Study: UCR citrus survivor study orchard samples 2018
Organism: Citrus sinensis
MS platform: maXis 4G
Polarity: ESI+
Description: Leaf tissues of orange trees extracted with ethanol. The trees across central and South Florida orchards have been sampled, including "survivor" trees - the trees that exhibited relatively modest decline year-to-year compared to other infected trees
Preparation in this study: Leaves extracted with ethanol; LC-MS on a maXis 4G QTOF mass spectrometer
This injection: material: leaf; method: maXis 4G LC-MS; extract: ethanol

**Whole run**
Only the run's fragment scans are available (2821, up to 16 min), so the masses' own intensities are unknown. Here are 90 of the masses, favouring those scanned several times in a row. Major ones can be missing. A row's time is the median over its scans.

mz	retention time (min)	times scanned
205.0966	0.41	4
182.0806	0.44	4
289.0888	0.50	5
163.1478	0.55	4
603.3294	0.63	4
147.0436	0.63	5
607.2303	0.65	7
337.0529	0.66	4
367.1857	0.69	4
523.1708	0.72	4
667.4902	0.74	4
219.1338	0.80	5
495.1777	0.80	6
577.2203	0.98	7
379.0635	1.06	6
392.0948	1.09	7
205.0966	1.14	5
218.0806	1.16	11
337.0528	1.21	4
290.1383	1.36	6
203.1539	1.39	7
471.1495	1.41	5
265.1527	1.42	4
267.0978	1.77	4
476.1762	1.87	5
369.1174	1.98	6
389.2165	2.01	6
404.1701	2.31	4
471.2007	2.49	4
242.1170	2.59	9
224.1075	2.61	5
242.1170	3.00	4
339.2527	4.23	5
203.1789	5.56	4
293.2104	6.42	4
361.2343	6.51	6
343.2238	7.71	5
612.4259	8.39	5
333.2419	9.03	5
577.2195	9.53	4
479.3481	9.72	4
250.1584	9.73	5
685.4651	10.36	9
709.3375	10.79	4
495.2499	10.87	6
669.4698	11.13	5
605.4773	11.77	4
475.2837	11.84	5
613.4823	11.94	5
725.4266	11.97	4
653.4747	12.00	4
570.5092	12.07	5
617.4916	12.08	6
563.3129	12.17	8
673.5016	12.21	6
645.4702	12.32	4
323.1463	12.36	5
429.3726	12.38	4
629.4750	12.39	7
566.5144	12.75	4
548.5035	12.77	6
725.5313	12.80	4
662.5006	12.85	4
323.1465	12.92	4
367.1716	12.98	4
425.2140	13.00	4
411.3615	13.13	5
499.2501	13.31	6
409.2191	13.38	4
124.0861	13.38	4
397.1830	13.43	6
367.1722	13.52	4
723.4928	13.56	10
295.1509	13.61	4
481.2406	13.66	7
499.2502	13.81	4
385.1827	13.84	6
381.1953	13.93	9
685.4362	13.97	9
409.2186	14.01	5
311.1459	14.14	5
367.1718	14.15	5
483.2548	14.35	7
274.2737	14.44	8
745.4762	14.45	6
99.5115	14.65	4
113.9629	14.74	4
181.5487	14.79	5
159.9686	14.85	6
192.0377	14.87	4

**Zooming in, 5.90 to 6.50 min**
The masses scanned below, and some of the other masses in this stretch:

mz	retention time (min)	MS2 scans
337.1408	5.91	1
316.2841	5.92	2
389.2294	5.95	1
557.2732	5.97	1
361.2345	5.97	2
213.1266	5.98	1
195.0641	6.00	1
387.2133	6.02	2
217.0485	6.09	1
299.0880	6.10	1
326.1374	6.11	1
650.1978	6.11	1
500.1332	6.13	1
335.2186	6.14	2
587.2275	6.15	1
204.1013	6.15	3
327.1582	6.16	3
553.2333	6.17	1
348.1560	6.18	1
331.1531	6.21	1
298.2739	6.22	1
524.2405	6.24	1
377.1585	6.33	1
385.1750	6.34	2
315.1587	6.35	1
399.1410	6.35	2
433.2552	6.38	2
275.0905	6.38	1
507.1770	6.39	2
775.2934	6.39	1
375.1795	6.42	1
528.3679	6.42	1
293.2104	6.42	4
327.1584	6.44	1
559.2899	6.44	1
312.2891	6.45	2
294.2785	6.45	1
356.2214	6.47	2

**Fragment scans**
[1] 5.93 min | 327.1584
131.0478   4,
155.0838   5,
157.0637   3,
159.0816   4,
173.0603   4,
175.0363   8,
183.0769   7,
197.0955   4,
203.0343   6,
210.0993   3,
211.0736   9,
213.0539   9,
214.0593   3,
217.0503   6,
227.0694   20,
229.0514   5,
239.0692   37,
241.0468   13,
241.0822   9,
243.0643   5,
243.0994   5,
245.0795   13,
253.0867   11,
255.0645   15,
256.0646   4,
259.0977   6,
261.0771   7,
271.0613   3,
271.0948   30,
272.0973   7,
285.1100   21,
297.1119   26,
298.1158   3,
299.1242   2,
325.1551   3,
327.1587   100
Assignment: Ion C20H23O4+, likely [M+H]+ of C20H22O4; structure open.
Ranked candidates for C20H22O4 [M+H]+:
Dentatin, C=CC(C)(C)c1c2c(c(OC)c3ccc(=O)oc13)C=CC(C)(C)O2, p=0.29
C=CC(C)(C)c1c(OC)c2c(c3ccc(=O)oc13)OC(C)(C)C=C2, p=0.17
other, p=0.54
Assigned peaks:
m/z 297.1119 C18H17O4+
m/z 285.1100 C17H17O4+
m/z 271.0948 C16H15O4+
m/z 255.0645 C15H11O4+
m/z 245.0795 C14H13O4+
m/z 243.0994 C15H15O3+
m/z 243.0643 C14H11O4+
m/z 239.0692 C15H11O3+
m/z 227.0694 C14H11O3+
m/z 213.0539 C13H9O3+
m/z 211.0736 C14H11O2+
m/z 197.0955 C14H13O+
m/z 157.0637 C11H9O+
m/z 155.0838 C12H11+
m/z 131.0478 C9H7O+

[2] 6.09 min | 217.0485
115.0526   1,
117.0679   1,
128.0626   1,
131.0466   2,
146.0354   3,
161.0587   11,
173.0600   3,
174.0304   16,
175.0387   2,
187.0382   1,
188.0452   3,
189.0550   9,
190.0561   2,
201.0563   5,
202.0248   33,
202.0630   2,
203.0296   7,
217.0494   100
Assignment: Ion C12H9O4+, likely [M+H]+ of C12H8O4; structure open. Likely class: Coumarins and derivatives.
Assigned peaks:
m/z 217.0494 C12H9O4+ precursor
m/z 202.0248 C11H6O4+•
m/z 188.0452 C11H8O3+•
m/z 187.0382 C11H7O3+
m/z 175.0387 C10H7O3+
m/z 174.0304 C10H6O3+•
m/z 161.0587 C10H9O2+

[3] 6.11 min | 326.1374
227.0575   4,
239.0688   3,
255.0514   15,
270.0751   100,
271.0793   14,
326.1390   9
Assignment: The ion is C19H20NO4+.
Assigned peaks:
m/z 326.1390 C19H20NO4+ precursor
m/z 270.0751 C15H12NO4+
m/z 255.0514 C14H9NO4+•

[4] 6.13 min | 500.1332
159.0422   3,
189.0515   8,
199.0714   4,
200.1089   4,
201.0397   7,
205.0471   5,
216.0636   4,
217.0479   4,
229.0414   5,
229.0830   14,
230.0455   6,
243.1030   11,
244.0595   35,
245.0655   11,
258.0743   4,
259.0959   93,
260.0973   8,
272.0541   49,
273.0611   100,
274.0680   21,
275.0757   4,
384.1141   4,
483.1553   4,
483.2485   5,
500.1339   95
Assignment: Ion C28H22NO8+, likely [M+H]+ of C28H21NO8; structure open. Likely class: Quinolines and derivatives.
Ranked candidates for C28H21NO8 [M+H]+:
COc1cc(O)c2c(=O)c3ccc(O)c(OC4=CC(C)(C)Oc5ccc6ccc(=O)oc6c54)c3[nH]c2c1 (in silico), p=0.06
Cn1c2cc(O)cc(O)c2c(=O)c2ccc3c(c21)OCC(C)(C=Cc1c(O)ccc2ccc(=O)oc12)O3 (in silico), p=0.04
other, p=0.90
Assigned peaks:
m/z 500.1339 C28H22NO8+ precursor
m/z 273.0611 C14H11NO5+•
m/z 272.0541 C14H10NO5+
m/z 259.0959 C15H15O4+
m/z 258.0743 C14H12NO4+
m/z 244.0595 C13H10NO4+
m/z 243.1030 C18H13N+•
m/z 217.0479 C12H9O4+
m/z 216.0636 C12H10NO3+

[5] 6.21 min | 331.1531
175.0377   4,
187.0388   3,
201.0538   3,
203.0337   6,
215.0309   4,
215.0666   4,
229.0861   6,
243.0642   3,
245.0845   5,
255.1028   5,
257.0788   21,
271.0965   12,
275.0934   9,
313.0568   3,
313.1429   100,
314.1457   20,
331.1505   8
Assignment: Ion C19H23O5+, likely [M+H]+ of C19H22O5; structure open.
Assigned peaks:
m/z 331.1505 C19H23O5+ precursor
m/z 313.1429 C19H21O4+
m/z 271.0965 C16H15O4+
m/z 257.0788 C15H13O4+
m/z 203.0337 C11H7O4+

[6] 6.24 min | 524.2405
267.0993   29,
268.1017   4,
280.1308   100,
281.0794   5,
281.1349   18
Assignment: Tentative formulas, best first: C25H38N3O7S+ 0.26. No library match.

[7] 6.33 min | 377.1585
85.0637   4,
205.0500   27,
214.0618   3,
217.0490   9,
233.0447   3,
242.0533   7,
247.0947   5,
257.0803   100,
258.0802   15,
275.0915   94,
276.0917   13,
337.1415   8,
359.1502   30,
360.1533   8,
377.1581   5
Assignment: Ion C20H25O7+, likely [M+H]+ of C20H24O7; structure open. Another ion of the same compound would help confirm this.
Assigned peaks:
m/z 377.1581 C20H25O7+ precursor
m/z 275.0915 C15H15O5+
m/z 257.0803 C15H13O4+
m/z 247.0947 C14H15O4+
m/z 217.0490 C12H9O4+

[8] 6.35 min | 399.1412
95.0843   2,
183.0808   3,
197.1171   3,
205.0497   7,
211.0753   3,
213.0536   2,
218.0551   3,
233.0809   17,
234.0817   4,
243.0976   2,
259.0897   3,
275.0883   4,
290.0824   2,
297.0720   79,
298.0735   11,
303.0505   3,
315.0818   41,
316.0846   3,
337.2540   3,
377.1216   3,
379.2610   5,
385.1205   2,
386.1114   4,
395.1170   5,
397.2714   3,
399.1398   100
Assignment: Elutes with scan 7, and the two masses fit one molecule, C20H24O7, as [M+H]+ there and [M+Na]+ here. So this ion is probably C20H24NaO7+.
Assigned peaks:
m/z 399.1398 C20H24NaO7+ precursor
m/z 315.0818 C15H16NaO6+
m/z 297.0720 C15H14NaO5+
m/z 275.0883 C13H16NaO5+
m/z 233.0809 C13H13O4+

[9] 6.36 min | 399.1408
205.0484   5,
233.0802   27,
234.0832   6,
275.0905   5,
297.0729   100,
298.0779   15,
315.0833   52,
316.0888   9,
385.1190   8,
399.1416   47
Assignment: Elutes with scan 7, and the two masses fit one molecule, C20H24O7, as [M+H]+ there and [M+Na]+ here. So this ion is probably C20H24NaO7+.
Assigned peaks:
m/z 399.1416 C20H24NaO7+ precursor
m/z 315.0833 C15H16NaO6+
m/z 297.0729 C15H14NaO5+
m/z 275.0905 C15H15O5+
m/z 233.0802 C13H13O4+
m/z 205.0484 C11H9O4+

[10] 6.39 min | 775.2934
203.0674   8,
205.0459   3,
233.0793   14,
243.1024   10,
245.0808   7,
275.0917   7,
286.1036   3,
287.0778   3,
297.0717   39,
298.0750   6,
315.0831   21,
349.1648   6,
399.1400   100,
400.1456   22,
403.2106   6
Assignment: Appears at about the same time as scan 7, and the two masses fit one molecule, C20H24O7, as [M+H]+ there and [2M+Na]+ here. So this ion is probably C40H48NaO14+.
Assigned peaks:
m/z 403.2106 C23H31O6+
m/z 399.1400 C20H24NaO7+
m/z 315.0831 C15H16NaO6+
m/z 297.0717 C15H14NaO5+
m/z 245.0808 C14H13O4+
m/z 233.0793 C13H13O4+
m/z 203.0674 C10H12NaO3+

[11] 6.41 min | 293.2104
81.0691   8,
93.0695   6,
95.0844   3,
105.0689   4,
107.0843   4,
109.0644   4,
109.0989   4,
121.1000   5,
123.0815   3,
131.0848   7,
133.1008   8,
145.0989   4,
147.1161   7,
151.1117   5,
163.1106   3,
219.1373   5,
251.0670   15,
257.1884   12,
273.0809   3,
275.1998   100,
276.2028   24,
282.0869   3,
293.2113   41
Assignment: Ion C18H29O3+, likely [M+H]+ of C18H28O3; structure open.
Ranked candidates for C18H28O3 [M+H]+:
10-OPDA, CCC=CCC1C=CC(=O)C1CCCCCCCC(=O)O, p=0.11
8-[3-oxo-2-[(E)-pent-2-enyl]cyclopenten-1-yl]octanoic acid, CCC=CCC1=C(CCCCCCCC(=O)O)CCC1=O, p=0.11
other, p=0.78
Assigned peaks:
m/z 293.2113 C18H29O3+ precursor
m/z 275.1998 C18H27O2+
m/z 257.1884 C18H25O+
m/z 219.1373 C14H19O2+
m/z 151.1117 C10H15O+
m/z 147.1161 C11H15+
m/z 133.1008 C10H13+
m/z 131.0848 C10H11+
m/z 121.1000 C9H13+
m/z 107.0843 C8H11+
m/z 105.0689 C8H9+
m/z 93.0695 C7H9+
m/z 81.0691 C6H9+

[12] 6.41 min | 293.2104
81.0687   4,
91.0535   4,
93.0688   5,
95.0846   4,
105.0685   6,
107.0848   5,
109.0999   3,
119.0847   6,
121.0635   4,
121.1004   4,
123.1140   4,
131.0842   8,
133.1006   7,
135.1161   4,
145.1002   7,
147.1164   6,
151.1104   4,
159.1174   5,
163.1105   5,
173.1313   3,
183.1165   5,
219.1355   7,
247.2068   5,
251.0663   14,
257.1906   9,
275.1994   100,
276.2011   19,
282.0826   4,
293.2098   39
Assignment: Ion C18H29O3+, likely [M+H]+ of C18H28O3; structure open.
Ranked candidates for C18H28O3 [M+H]+:
10-OPDA, CCC=CCC1C=CC(=O)C1CCCCCCCC(=O)O, p=0.11
8-[3-oxo-2-[(E)-pent-2-enyl]cyclopenten-1-yl]octanoic acid, CCC=CCC1=C(CCCCCCCC(=O)O)CCC1=O, p=0.11
other, p=0.78
Assigned peaks:
m/z 293.2098 C18H29O3+ precursor
m/z 275.1994 C18H27O2+
m/z 163.1105 C11H15O+
m/z 147.1164 C11H15+
m/z 145.1002 C11H13+
m/z 133.1006 C10H13+
m/z 131.0842 C10H11+
m/z 119.0847 C9H11+
m/z 107.0848 C8H11+
m/z 105.0685 C8H9+
m/z 95.0846 C7H11+
m/z 93.0688 C7H9+
m/z 91.0535 C7H7+
m/z 81.0687 C6H9+

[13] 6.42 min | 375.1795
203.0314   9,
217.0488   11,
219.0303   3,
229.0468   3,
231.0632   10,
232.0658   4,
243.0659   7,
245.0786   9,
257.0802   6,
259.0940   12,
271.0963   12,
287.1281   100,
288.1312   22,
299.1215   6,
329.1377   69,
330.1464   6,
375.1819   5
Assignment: Best ion formula, uncertain: C21H27O6+.

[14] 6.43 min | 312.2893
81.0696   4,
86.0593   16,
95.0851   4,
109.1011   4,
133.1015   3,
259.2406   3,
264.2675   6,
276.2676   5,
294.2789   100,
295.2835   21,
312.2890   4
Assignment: The ion is C19H38NO2+.
Assigned peaks:
m/z 312.2890 C19H38NO2+ precursor
m/z 294.2789 C19H36NO+
m/z 276.2676 C19H34N+
m/z 264.2675 C18H34N+
m/z 109.1011 C8H13+
m/z 86.0593 C4H8NO+
m/z 81.0696 C6H9+

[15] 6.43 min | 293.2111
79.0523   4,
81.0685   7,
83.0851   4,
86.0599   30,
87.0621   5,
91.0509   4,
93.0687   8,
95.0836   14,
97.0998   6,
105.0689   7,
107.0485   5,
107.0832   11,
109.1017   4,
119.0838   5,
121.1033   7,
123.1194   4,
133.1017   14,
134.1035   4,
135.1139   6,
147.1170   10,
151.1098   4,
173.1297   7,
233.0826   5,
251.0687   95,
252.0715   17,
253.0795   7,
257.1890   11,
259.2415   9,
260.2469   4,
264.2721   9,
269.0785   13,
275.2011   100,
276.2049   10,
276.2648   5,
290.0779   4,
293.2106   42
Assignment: The ion is C18H29O3+. This scan alone may not settle the call. Some main peaks are unassigned, so the spectrum may be mixed.

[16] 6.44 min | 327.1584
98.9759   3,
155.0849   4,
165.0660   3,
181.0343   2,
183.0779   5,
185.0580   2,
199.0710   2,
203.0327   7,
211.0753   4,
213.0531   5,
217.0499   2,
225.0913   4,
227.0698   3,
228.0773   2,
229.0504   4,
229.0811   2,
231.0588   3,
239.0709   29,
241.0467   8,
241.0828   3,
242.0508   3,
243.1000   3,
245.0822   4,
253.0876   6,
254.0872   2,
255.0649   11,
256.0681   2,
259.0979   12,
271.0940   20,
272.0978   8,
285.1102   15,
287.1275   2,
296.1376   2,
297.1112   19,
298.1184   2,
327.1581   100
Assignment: The ion is C20H23O4+. This scan alone may not settle the call.

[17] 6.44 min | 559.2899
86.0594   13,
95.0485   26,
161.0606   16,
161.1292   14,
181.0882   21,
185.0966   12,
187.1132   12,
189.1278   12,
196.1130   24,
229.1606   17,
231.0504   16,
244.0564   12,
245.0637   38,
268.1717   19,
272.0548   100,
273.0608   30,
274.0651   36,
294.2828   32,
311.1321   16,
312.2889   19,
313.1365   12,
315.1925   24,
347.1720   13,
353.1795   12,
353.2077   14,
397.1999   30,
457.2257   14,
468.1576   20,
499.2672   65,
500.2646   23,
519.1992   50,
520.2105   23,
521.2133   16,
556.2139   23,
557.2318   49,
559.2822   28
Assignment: Mass differences fit C2H4O2 to 499.2672. Small ions: 95.0485 C6H7O+, 86.0594 C4H8NO+. No formula scored well. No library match.

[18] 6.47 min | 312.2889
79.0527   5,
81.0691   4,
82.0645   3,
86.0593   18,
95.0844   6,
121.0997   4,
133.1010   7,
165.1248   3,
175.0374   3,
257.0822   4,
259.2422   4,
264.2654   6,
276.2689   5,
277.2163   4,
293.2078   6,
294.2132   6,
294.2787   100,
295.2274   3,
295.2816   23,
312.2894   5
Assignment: The ion is C19H38NO2+. Another ion of the same compound would help confirm this.
Assigned peaks:
m/z 312.2894 C19H38NO2+ precursor
m/z 294.2787 C19H36NO+
m/z 133.1010 C10H13+
m/z 121.0997 C9H13+
m/z 95.0844 C7H11+
m/z 86.0593 C4H8NO+

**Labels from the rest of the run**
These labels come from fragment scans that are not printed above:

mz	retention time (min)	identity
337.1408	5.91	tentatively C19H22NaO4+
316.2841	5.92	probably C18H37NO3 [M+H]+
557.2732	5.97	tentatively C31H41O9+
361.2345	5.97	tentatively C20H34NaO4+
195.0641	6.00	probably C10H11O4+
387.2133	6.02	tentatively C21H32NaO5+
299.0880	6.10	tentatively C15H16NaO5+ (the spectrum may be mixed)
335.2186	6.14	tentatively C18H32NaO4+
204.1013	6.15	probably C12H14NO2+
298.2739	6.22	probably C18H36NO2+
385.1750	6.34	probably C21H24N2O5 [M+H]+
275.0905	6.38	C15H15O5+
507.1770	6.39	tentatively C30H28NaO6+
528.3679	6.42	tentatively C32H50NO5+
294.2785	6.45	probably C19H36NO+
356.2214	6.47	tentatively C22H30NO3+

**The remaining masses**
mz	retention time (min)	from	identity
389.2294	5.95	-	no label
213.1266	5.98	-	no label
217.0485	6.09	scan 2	probably C12H8O4 [M+H]+
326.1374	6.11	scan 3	C19H20NO4+
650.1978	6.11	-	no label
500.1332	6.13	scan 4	probably C28H21NO8 [M+H]+
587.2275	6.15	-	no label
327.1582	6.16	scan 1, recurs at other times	probably C20H22O4 [M+H]+ (perhaps background, or a peak's tail)
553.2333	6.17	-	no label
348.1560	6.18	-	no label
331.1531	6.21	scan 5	probably C19H22O5 [M+H]+
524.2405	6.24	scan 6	no label
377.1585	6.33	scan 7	probably C20H24O7 [M+H]+
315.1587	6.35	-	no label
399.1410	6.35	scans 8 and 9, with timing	probably [M+Na]+ of the molecule that gives 377.1585 (C20H24O7)
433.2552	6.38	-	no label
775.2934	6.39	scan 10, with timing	probably [2M+Na]+ of the molecule that gives 377.1585 (C20H24O7)
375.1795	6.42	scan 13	tentatively C21H27O6+
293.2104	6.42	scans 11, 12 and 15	probably C18H28O3 [M+H]+
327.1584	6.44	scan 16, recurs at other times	probably C20H23O4+ (perhaps background, or a peak's tail)
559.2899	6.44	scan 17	no label
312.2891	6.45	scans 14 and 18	C19H38NO2+

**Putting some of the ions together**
- At 6.33 min, 3 masses probably come from one molecule, C20H24O7: 377.1585 [M+H]+, 399.1410 [M+Na]+ and 775.2934 [2M+Na]+.